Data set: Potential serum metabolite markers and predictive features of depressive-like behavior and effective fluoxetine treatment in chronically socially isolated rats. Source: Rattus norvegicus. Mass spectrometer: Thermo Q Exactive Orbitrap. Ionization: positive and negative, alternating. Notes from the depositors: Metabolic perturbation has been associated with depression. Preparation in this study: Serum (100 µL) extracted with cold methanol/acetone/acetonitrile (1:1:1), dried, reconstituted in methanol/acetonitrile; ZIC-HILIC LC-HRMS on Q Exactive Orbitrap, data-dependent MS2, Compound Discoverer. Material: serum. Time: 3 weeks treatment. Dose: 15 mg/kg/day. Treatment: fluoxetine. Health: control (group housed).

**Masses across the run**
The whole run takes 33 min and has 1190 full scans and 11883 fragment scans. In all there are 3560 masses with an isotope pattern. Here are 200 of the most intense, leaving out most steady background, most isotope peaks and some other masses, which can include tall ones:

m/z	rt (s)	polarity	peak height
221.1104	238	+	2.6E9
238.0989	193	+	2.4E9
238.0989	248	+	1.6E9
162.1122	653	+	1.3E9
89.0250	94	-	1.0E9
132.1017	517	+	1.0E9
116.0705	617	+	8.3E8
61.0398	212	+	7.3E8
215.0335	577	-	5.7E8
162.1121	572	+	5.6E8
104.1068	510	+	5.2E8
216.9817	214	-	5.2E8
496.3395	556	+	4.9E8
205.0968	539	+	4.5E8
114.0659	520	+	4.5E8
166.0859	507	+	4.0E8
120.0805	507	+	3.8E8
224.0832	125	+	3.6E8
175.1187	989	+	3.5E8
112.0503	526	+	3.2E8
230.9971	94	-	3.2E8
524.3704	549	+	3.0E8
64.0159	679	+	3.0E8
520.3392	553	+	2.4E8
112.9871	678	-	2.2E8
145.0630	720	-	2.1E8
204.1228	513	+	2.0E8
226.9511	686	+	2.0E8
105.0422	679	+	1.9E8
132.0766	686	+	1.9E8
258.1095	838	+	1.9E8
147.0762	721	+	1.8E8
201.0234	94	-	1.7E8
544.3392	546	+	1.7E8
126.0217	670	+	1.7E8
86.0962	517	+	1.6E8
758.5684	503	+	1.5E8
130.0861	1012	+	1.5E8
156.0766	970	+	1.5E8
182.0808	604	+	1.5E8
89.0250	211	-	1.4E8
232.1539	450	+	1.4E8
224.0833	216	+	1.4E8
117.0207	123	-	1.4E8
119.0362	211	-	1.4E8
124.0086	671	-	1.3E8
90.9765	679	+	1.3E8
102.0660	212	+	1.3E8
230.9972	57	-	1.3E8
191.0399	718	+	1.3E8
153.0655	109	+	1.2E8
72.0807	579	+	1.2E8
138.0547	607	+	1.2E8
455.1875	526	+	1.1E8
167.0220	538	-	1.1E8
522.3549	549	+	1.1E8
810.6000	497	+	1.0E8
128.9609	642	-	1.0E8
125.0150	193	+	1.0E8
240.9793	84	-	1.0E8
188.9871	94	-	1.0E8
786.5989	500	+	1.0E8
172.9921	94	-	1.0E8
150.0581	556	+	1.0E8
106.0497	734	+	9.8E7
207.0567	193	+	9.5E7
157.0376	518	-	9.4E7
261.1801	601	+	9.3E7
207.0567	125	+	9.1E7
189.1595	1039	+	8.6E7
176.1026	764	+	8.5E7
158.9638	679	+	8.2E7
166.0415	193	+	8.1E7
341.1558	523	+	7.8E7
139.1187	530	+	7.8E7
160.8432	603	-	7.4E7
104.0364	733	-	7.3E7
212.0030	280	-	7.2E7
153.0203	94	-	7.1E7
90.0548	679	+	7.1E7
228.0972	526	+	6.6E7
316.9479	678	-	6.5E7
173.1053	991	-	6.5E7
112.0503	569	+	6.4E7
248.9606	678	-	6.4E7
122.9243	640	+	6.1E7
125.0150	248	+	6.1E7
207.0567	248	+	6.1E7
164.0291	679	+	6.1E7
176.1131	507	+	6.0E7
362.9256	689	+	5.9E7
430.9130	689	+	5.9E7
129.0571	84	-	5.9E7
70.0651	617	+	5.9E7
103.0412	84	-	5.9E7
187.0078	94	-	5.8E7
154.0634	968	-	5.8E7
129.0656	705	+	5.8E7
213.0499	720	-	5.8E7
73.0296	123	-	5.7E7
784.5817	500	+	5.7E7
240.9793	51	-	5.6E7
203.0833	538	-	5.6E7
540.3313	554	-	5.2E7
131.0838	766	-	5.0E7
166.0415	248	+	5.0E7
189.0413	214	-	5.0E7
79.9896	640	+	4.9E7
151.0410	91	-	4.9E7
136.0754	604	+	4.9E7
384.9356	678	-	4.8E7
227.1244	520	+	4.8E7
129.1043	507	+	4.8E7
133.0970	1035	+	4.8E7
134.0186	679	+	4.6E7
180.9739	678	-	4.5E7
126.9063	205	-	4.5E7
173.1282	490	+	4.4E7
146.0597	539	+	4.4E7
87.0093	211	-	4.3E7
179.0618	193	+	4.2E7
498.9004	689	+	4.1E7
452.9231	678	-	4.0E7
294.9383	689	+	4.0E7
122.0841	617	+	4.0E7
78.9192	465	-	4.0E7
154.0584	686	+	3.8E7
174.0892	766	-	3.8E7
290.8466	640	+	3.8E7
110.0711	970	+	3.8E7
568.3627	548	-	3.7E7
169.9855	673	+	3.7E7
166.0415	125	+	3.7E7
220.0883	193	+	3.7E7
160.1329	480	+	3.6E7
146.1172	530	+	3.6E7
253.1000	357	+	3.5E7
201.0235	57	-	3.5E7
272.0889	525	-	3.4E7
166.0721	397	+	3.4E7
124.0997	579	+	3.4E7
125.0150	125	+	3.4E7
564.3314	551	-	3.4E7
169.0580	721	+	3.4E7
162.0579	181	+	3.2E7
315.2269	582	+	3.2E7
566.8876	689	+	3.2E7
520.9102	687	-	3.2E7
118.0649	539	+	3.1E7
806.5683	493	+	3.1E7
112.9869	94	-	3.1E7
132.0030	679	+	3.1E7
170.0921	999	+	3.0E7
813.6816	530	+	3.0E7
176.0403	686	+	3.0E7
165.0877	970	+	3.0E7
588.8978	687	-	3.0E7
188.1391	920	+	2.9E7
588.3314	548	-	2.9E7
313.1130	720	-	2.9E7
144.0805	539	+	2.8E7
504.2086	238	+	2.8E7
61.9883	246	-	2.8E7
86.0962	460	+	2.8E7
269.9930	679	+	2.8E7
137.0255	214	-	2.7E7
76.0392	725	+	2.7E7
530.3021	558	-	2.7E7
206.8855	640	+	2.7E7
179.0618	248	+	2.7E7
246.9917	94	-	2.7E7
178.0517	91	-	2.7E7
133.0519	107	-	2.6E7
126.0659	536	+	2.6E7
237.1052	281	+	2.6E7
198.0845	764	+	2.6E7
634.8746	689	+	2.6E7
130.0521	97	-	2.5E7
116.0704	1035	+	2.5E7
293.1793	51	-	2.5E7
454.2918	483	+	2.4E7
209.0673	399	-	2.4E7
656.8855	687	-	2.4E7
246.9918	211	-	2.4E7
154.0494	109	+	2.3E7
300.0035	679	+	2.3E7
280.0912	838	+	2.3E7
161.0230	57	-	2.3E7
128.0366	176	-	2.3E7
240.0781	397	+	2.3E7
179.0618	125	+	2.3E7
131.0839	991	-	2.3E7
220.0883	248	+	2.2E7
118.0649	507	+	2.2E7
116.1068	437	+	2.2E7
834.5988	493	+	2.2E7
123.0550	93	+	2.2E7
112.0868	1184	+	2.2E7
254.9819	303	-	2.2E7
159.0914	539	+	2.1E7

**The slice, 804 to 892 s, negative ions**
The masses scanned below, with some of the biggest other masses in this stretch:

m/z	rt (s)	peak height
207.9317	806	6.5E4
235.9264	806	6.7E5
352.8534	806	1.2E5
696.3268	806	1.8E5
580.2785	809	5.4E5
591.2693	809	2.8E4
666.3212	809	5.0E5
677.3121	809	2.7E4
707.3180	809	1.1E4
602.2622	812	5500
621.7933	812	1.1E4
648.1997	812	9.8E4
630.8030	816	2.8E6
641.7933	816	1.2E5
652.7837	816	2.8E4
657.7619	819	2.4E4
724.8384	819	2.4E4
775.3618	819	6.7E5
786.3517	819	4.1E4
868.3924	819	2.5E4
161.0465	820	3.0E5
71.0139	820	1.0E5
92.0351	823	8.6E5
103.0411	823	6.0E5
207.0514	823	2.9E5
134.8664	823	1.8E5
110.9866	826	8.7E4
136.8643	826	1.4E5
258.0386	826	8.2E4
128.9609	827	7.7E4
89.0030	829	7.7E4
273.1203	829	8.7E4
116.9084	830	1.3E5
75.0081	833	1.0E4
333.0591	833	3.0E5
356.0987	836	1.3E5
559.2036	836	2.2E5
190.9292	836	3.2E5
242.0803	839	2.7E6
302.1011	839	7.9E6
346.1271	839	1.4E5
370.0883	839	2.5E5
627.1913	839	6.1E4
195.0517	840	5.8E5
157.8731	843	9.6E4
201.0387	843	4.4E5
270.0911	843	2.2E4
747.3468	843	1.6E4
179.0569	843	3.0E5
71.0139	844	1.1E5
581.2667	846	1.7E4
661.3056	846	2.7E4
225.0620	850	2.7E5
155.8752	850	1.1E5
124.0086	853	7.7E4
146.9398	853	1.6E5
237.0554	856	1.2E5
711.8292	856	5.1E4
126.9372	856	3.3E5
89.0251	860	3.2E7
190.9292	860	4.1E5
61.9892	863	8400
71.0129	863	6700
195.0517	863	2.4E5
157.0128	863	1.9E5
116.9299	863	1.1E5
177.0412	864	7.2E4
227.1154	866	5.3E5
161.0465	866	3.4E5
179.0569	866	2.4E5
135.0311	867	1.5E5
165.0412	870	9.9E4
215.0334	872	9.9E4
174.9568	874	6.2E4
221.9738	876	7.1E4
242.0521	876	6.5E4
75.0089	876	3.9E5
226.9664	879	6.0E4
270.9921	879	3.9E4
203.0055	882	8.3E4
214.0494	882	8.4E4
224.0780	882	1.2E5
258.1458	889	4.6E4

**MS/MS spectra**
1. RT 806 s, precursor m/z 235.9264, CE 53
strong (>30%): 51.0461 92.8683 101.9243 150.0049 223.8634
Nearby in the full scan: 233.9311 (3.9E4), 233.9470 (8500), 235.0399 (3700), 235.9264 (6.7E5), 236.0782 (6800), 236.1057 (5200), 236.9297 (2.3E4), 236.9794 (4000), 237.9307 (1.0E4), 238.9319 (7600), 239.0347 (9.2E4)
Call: Reads as inorganic or metal-containing ion. (p = 0.65)

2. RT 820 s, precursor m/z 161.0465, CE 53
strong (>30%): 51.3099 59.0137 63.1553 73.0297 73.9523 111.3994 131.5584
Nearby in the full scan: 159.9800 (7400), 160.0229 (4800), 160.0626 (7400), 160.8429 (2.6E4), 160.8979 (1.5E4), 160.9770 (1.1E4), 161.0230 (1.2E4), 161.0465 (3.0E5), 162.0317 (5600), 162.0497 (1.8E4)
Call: Best ion formula, uncertain: C6H9O5-. Much of the strong signal is not assigned to this ion.

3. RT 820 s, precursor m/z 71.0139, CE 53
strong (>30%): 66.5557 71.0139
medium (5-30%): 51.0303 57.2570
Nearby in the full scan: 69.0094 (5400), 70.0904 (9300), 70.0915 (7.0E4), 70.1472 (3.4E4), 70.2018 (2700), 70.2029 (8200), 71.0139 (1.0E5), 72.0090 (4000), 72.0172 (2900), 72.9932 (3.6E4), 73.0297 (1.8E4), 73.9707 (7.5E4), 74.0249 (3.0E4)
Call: Best ion formula, uncertain: C3H3O2-. May be an in-source fragment.

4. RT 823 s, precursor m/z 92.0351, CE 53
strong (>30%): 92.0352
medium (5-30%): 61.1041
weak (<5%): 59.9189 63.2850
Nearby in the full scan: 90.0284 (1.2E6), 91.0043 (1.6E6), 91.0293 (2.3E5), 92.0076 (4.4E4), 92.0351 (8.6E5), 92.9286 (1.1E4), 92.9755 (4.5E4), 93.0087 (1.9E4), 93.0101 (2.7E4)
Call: The ion is C2H6NO3-. This scan alone may not settle the call.

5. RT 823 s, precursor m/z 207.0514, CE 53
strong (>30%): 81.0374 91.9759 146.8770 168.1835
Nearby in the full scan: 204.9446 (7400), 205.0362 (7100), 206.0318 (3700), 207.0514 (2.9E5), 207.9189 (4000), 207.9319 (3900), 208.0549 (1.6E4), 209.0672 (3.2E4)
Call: Best ion formula, uncertain: C7H11O7-. This scan alone may not settle the call. Much of the strong signal is not assigned to this ion.

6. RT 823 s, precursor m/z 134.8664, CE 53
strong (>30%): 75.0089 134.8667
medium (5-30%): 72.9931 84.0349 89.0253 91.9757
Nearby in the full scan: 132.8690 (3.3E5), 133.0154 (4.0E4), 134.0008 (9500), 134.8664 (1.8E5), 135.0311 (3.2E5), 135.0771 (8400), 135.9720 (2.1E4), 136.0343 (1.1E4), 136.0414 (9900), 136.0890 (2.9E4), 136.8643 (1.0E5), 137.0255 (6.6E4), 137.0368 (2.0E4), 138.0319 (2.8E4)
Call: No confident formula. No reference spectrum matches. The spectrum may be mixed.

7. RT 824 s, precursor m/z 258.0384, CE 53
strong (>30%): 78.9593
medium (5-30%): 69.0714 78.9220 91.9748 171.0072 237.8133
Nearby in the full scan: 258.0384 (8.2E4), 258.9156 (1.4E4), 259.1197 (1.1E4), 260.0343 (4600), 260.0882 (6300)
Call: Best ion formula, uncertain: C6H13NO8P-. (p = 0.71).
Peaks: 171.0072 C3H8O6P- (C3H5NO2 lost); 78.9593 O3P-; 69.0714 C5H9-
Ranked candidates for C6H14NO8P [M-H]-: 0.07 glycero-3-phosphoserine, NC(COP(=O)(O)OCC(O)CO)C(=O)O; 0.05 Glucosamine-1P, NC1C(OP(=O)(O)O)OC(CO)C(O)C1O; 0.88 none of these

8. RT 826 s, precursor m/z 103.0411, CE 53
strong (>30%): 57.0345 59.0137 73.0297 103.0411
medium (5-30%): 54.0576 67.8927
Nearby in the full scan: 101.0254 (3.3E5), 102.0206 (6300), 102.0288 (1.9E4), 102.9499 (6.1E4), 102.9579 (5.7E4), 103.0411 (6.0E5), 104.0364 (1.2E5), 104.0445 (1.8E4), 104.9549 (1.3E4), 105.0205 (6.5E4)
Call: No confident formula. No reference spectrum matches.

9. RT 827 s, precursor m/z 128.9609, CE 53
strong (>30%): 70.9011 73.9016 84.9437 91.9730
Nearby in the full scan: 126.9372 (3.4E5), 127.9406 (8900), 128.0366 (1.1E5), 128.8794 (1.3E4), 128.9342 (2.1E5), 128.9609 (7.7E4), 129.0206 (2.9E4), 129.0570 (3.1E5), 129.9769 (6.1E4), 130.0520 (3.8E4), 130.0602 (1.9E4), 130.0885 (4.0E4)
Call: Reads as inorganic or metal-containing ion. (p = 0.65) The spectrum may be mixed.

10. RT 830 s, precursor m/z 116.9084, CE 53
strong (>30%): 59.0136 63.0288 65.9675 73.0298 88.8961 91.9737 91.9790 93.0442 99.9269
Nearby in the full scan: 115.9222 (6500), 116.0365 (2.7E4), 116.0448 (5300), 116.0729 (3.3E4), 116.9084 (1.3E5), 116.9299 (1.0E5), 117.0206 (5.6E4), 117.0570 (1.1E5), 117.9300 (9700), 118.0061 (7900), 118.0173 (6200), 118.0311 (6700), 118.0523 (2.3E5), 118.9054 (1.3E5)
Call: Reads as inorganic or metal-containing ion. This scan alone may not settle the call. (p = 0.78) The spectrum may be mixed.

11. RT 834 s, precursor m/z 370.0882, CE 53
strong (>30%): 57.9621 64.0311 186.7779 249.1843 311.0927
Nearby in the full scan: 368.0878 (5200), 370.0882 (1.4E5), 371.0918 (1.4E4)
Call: Best ion formula, uncertain: C10H22NNaO10P-. Another ion of the same compound would help confirm this. Much of the strong signal is not assigned to this ion.

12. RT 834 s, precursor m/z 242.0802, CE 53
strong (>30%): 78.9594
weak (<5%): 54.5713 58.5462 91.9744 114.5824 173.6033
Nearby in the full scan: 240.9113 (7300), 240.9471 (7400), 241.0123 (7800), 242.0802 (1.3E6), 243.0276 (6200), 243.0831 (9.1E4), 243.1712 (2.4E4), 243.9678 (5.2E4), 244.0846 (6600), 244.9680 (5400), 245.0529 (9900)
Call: Ion C7H17NO6P-, likely [M-H]- of C7H18NO6P; structure open. (p = 0.82).
Peaks: 78.9594 O3P-

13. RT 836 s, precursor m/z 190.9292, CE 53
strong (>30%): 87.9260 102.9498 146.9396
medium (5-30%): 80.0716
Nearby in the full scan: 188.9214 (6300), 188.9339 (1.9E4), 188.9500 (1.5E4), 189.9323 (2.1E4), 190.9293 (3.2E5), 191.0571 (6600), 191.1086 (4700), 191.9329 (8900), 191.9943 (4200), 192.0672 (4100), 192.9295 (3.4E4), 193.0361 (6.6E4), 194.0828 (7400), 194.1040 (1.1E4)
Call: Reads as inorganic or metal-containing ion. (p = 0.80)

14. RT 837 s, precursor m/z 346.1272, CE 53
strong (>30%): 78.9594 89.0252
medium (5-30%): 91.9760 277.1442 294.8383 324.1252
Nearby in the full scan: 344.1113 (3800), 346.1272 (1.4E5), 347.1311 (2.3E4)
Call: Formula candidates: C11H25NO9P-, score 0.12. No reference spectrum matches.

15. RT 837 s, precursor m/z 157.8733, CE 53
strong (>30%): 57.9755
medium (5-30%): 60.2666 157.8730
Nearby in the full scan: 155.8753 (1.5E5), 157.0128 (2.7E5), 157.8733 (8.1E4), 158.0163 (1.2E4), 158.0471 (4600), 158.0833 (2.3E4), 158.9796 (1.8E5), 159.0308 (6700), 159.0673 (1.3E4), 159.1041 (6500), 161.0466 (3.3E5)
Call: Reads as inorganic or metal-containing ion. This scan alone may not settle the call. (p = 0.78)

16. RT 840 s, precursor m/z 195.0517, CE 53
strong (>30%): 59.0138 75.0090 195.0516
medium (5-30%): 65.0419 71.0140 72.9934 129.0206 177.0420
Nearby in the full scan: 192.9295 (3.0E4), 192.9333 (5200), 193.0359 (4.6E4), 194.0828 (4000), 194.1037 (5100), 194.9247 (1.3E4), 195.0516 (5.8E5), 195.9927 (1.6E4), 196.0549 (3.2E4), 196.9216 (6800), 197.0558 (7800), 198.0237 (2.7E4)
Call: The ion is C6H11O7-. (p = 0.92).
Peaks: 195.0516 C6H11O7- precursor; 177.0420 C6H9O6- (H2O lost); 129.0206 C5H5O4-; 75.0090 C2H3O3-; 72.9934 C2HO3-; 71.0140 C3H3O2-; 59.0138 C2H3O2-

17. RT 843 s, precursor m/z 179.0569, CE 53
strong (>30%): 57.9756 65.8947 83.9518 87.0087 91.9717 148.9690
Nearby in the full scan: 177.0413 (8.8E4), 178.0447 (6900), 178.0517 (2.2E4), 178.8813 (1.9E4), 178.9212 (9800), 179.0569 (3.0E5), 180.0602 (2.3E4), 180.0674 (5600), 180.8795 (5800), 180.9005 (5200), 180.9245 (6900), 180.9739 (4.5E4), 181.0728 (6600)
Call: Best ion formula, uncertain: C7H7N4O2-. This scan alone may not settle the call. Much of the strong signal is not assigned to this ion.

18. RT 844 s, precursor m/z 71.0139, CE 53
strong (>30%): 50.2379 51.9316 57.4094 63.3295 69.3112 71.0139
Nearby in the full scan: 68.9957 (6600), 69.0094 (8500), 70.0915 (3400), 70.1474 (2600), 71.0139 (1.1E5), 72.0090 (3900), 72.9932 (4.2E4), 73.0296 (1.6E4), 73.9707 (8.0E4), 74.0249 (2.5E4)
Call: Best ion formula, uncertain: C3H3O2-. Another ion of the same compound would help confirm this. Much of the strong signal is not assigned to this ion.

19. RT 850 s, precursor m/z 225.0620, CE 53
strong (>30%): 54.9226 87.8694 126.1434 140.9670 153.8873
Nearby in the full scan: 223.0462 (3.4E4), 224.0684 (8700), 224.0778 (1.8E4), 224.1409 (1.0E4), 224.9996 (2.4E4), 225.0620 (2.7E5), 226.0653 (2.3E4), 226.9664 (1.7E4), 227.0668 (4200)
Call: Best ion formula, uncertain: C8H9N4O4-. Another ion of the same compound would help confirm this. Much of the strong signal is not assigned to this ion.

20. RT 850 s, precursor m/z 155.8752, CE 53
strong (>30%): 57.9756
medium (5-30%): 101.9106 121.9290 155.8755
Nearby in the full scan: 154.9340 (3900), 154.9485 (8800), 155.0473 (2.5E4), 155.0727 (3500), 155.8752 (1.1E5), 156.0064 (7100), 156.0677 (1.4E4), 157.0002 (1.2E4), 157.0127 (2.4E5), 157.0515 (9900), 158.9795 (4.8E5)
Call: Reads as inorganic or metal-containing ion. (p = 0.80)

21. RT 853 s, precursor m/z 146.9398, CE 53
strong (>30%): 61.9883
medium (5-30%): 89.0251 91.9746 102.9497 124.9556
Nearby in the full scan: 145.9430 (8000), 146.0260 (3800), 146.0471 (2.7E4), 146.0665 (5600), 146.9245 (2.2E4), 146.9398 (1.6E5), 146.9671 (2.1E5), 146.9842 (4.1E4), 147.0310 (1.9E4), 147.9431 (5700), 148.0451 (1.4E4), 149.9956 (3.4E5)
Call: Reads as inorganic or metal-containing ion. This scan alone may not settle the call. (p = 0.78) The spectrum may be mixed.

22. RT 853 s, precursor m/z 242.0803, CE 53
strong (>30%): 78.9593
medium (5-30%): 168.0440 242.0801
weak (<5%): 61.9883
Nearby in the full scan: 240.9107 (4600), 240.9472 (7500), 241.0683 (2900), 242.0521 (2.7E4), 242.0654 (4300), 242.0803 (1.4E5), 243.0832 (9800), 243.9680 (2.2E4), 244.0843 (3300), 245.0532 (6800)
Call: Ion C7H17NO6P-, likely [M-H]- of C7H18NO6P; structure open. (p = 0.77).
Peaks: 242.0801 C7H17NO6P- precursor; 168.0440 C4H11NO4P- (C3H6O2 lost); 78.9593 O3P-

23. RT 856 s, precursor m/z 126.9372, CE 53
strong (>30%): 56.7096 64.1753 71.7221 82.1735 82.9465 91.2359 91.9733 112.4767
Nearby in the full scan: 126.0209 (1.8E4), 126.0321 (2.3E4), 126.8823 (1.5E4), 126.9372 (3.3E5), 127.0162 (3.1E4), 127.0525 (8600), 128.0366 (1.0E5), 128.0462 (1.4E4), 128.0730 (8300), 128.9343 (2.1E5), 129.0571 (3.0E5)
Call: Reads as inorganic or metal-containing ion. This scan alone may not settle the call. (p = 0.78)

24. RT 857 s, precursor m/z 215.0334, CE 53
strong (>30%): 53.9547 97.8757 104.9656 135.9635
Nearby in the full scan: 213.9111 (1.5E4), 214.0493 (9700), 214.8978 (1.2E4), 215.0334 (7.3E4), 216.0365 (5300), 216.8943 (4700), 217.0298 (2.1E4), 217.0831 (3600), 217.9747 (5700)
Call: Reads as inorganic or metal-containing ion. (p = 0.65)

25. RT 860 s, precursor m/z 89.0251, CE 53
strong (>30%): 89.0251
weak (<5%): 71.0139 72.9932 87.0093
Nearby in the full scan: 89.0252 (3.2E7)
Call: Ion C3H5O3-, likely [M-H]- of C3H6O3; structure open. (p = 0.84).
Peaks: 89.0251 C3H5O3- precursor; 72.9932 C2HO3- (CH4 lost); 71.0139 C3H3O2- (H2O lost)
Ranked candidates for C3H6O3 [M-H]-: 0.17 Lactic acid, CC(O)C(=O)O; 0.08 1,1-dihydroxypropan-2-one, CC(=O)C(O)O; 0.06 Dihydroxyacetone, O=C(CO)CO; 0.05 prop-2-ene-1,1,2-triol, C=C(O)C(O)O; 0.04 3,3-dihydroxypropanal, O=CCC(O)O; 0.60 none of these

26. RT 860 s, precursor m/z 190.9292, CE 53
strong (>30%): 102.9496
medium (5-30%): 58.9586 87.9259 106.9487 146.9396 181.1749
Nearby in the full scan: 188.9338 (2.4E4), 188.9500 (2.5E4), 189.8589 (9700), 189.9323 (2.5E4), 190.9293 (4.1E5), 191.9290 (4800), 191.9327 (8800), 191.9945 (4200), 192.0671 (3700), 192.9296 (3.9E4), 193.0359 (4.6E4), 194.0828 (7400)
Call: Reads as inorganic or metal-containing ion. (p = 0.80)

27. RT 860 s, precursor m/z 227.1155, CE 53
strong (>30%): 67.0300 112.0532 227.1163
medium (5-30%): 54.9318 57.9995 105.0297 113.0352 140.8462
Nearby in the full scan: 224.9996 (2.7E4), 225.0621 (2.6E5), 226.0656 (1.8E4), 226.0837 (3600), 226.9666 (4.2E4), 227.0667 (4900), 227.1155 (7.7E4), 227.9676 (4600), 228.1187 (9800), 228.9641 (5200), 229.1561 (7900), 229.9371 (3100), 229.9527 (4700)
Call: Formula candidates: C7H20N2O4P-, score 0.10. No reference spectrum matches.

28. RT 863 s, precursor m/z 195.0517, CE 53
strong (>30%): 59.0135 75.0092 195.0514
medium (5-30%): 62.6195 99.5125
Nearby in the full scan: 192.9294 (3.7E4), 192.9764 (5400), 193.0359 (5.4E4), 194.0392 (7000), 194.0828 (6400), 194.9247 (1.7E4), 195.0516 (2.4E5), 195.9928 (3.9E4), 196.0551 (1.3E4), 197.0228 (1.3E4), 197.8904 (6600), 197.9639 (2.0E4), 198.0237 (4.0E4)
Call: Best ion formula, uncertain: C7H7N4O3-. This scan alone may not settle the call. (p = 0.77).
Peaks: 195.0514 C7H7N4O3- precursor; 75.0092 C2H3O3-; 59.0135 C2H3O2-

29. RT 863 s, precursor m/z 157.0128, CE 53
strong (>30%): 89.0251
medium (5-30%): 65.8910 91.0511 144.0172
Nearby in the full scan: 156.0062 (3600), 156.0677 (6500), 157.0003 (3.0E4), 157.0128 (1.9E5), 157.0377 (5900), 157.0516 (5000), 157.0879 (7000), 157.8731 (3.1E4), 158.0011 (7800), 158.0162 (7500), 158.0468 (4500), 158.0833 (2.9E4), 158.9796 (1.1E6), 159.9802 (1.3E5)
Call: Best ion formula, uncertain: C5H2N4NaO-. Another ion of the same compound would help confirm this. Much of the strong signal is not assigned to this ion.

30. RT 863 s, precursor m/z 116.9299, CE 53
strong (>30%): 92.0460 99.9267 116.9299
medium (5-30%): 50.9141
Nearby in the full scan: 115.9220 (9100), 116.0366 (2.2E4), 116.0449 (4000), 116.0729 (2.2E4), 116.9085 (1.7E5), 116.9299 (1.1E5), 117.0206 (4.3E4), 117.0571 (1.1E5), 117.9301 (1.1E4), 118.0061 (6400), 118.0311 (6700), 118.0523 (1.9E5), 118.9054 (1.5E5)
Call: Reads as inorganic or metal-containing ion. This scan alone may not settle the call. (p = 0.78) The spectrum may be mixed.

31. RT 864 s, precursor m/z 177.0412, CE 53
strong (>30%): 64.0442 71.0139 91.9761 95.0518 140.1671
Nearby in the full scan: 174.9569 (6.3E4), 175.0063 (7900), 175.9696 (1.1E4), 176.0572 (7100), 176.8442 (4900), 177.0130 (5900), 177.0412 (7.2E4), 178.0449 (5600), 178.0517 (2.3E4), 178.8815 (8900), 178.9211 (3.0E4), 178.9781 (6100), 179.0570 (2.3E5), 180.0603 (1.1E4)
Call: Best ion formula, uncertain: C7H5N4O2-. Another ion of the same compound would help confirm this. Much of the strong signal is not assigned to this ion.

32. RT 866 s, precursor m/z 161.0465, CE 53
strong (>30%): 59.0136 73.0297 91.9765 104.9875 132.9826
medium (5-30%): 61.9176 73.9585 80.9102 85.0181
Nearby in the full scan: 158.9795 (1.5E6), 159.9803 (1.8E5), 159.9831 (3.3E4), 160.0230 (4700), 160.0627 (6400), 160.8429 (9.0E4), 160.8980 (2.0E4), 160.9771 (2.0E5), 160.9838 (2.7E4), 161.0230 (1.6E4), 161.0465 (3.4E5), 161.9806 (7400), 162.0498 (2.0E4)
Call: Best ion formula, uncertain: C7H5N4O-. Another ion of the same compound would help confirm this. Much of the strong signal is not assigned to this ion. The spectrum may be mixed.

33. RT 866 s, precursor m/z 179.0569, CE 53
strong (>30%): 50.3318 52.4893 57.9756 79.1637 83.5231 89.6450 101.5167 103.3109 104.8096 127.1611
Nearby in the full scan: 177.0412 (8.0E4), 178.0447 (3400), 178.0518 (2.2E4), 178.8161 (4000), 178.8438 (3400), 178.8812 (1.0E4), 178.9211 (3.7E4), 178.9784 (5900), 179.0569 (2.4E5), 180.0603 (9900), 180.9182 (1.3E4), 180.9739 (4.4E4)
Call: Best ion formula, uncertain: C7H7N4O2-. This scan alone may not settle the call. Much of the strong signal is not assigned to this ion.

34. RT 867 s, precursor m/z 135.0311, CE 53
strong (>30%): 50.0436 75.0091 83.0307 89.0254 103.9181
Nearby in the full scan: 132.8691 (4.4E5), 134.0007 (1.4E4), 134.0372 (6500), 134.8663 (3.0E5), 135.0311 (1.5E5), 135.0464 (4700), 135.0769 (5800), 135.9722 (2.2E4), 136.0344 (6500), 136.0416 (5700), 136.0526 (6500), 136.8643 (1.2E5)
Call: Best ion formula, uncertain: C5H3N4O-. The spectrum may be mixed.

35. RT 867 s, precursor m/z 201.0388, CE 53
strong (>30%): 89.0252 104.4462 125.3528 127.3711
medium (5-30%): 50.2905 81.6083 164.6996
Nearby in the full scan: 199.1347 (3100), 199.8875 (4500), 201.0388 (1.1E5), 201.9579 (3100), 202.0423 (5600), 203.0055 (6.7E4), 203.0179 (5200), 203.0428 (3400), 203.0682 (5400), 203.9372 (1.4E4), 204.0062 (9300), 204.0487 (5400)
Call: The ion is C7H6N4NaO2-. Another ion of the same compound would help confirm this. Much of the strong signal is not assigned to this ion.

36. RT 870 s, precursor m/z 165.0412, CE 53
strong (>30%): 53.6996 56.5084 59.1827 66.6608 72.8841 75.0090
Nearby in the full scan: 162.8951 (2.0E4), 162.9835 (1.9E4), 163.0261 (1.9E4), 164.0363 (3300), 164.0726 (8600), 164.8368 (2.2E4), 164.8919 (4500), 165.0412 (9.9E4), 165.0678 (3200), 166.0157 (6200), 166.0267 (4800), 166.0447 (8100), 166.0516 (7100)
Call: Best ion formula, uncertain: C6H5N4O2-. Another ion of the same compound would help confirm this. Much of the strong signal is not assigned to this ion.

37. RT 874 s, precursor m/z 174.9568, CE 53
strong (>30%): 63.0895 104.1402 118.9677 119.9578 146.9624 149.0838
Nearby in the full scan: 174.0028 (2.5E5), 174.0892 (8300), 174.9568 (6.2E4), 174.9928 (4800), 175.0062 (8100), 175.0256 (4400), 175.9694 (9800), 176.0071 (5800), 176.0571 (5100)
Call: Reads as inorganic or metal-containing ion. This scan alone may not settle the call. (p = 0.78)

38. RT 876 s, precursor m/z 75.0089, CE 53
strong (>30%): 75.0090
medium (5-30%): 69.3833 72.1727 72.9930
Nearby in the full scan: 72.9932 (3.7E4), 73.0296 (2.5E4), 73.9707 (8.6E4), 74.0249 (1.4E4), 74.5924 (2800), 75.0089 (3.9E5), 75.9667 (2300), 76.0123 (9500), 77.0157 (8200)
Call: The ion is C2H3O3-. This scan alone may not settle the call.

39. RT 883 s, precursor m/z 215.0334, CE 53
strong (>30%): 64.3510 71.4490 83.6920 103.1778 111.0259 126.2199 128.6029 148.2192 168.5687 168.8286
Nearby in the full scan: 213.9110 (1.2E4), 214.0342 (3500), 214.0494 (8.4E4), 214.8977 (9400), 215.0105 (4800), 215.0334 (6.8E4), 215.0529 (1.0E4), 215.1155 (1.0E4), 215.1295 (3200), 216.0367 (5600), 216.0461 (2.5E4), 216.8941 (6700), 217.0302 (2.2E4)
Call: Best ion formula, uncertain: C7H8ClN4O2-. Another ion of the same compound would help confirm this. Much of the strong signal is not assigned to this ion.

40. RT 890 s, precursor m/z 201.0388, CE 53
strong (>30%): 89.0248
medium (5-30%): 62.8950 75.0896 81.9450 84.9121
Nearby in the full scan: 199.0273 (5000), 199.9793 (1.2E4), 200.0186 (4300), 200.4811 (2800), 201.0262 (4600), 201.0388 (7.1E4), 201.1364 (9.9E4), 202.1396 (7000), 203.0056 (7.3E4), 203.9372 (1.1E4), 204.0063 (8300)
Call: Best ion formula, uncertain: C7H6N4NaO2-. Another ion of the same compound would help confirm this. (p = 0.85) The spectrum may be mixed.

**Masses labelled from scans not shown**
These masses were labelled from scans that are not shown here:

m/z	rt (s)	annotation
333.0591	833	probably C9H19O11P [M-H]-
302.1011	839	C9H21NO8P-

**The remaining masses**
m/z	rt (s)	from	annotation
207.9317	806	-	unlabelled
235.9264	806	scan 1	probably an inorganic or metal-containing ion
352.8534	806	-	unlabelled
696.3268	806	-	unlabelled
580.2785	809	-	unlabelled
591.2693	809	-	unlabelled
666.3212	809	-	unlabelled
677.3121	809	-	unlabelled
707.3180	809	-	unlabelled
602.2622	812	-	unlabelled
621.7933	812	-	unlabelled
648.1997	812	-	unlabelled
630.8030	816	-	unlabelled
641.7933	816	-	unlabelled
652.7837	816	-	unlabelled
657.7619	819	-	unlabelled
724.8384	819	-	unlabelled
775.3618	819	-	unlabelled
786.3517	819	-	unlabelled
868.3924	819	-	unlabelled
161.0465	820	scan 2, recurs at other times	tentatively C6H9O5- (the spectrum may be mixed) (perhaps background, or a peak's tail)
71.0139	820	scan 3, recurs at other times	tentatively C3H3O2- (perhaps background, or a peak's tail)
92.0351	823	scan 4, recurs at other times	probably C2H6NO3- (perhaps background, or a peak's tail)
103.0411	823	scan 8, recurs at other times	unlabelled (perhaps background, or a peak's tail)
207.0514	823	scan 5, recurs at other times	tentatively C7H11O7- (the spectrum may be mixed) (perhaps background, or a peak's tail)
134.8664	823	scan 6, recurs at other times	unlabelled (perhaps background, or a peak's tail)
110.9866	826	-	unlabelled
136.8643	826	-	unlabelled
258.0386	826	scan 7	tentatively C6H13NO8P-
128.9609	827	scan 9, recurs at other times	probably an inorganic or metal-containing ion (perhaps background, or a peak's tail)
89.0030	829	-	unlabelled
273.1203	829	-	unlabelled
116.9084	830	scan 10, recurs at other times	probably an inorganic or metal-containing ion (perhaps background, or a peak's tail)
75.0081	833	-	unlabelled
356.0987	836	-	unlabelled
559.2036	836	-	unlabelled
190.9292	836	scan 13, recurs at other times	probably an inorganic or metal-containing ion (perhaps background, or a peak's tail)
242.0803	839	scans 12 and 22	probably C7H18NO6P [M-H]-
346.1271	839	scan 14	unlabelled
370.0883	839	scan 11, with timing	probably [M-H+HCOONa]- of the molecule that gives 302.1011 (C9H22NO8P)
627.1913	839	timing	probably [2M+Na-2H]- of the molecule that gives 302.1011 (C9H22NO8P)
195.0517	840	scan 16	C6H11O7-
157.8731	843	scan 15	probably an inorganic or metal-containing ion
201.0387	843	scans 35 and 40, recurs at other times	probably C7H6N4NaO2- (the spectrum may be mixed) (perhaps background, or a peak's tail)
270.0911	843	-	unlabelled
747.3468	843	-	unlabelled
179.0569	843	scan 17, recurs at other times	tentatively C7H7N4O2- (the spectrum may be mixed) (perhaps background, or a peak's tail)
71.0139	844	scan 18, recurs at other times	tentatively C3H3O2- (the spectrum may be mixed) (perhaps background, or a peak's tail)
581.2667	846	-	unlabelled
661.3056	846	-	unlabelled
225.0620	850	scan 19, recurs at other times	tentatively C8H9N4O4- (the spectrum may be mixed) (perhaps background, or a peak's tail)
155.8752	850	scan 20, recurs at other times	probably an inorganic or metal-containing ion (perhaps background, or a peak's tail)
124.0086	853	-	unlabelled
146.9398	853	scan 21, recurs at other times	probably an inorganic or metal-containing ion (perhaps background, or a peak's tail)
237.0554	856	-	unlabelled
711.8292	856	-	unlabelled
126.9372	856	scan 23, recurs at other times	probably an inorganic or metal-containing ion (perhaps background, or a peak's tail)
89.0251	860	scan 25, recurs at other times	probably C3H6O3 [M-H]- (perhaps background, or a peak's tail)
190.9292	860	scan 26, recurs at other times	probably an inorganic or metal-containing ion (perhaps background, or a peak's tail)
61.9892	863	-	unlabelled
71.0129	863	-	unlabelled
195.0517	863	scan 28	tentatively C7H7N4O3-
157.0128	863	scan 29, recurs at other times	tentatively C5H2N4NaO- (the spectrum may be mixed) (perhaps background, or a peak's tail)
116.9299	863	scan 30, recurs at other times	probably an inorganic or metal-containing ion (perhaps background, or a peak's tail)
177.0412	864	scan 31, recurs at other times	tentatively C7H5N4O2- (the spectrum may be mixed) (perhaps background, or a peak's tail)
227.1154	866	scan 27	unlabelled
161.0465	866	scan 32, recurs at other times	tentatively C7H5N4O- (the spectrum may be mixed) (perhaps background, or a peak's tail)
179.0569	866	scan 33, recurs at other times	tentatively C7H7N4O2- (the spectrum may be mixed) (perhaps background, or a peak's tail)
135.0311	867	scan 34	tentatively C5H3N4O- (the spectrum may be mixed)
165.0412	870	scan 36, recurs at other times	tentatively C6H5N4O2- (the spectrum may be mixed) (perhaps background, or a peak's tail)
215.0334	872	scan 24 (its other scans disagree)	probably an inorganic or metal-containing ion
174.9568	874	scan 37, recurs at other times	probably an inorganic or metal-containing ion (perhaps background, or a peak's tail)
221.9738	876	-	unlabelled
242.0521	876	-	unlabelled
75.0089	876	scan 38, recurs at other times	probably C2H3O3- (perhaps background, or a peak's tail)
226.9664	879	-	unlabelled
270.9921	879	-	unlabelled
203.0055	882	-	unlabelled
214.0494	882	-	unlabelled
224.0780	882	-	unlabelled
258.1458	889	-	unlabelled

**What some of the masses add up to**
- At 839 s, 3 masses probably come from one molecule, C9H22NO8P: 302.1011 [M-H]-, 370.0883 [M-H+HCOONa]- and 627.1913 [2M+Na-2H]-.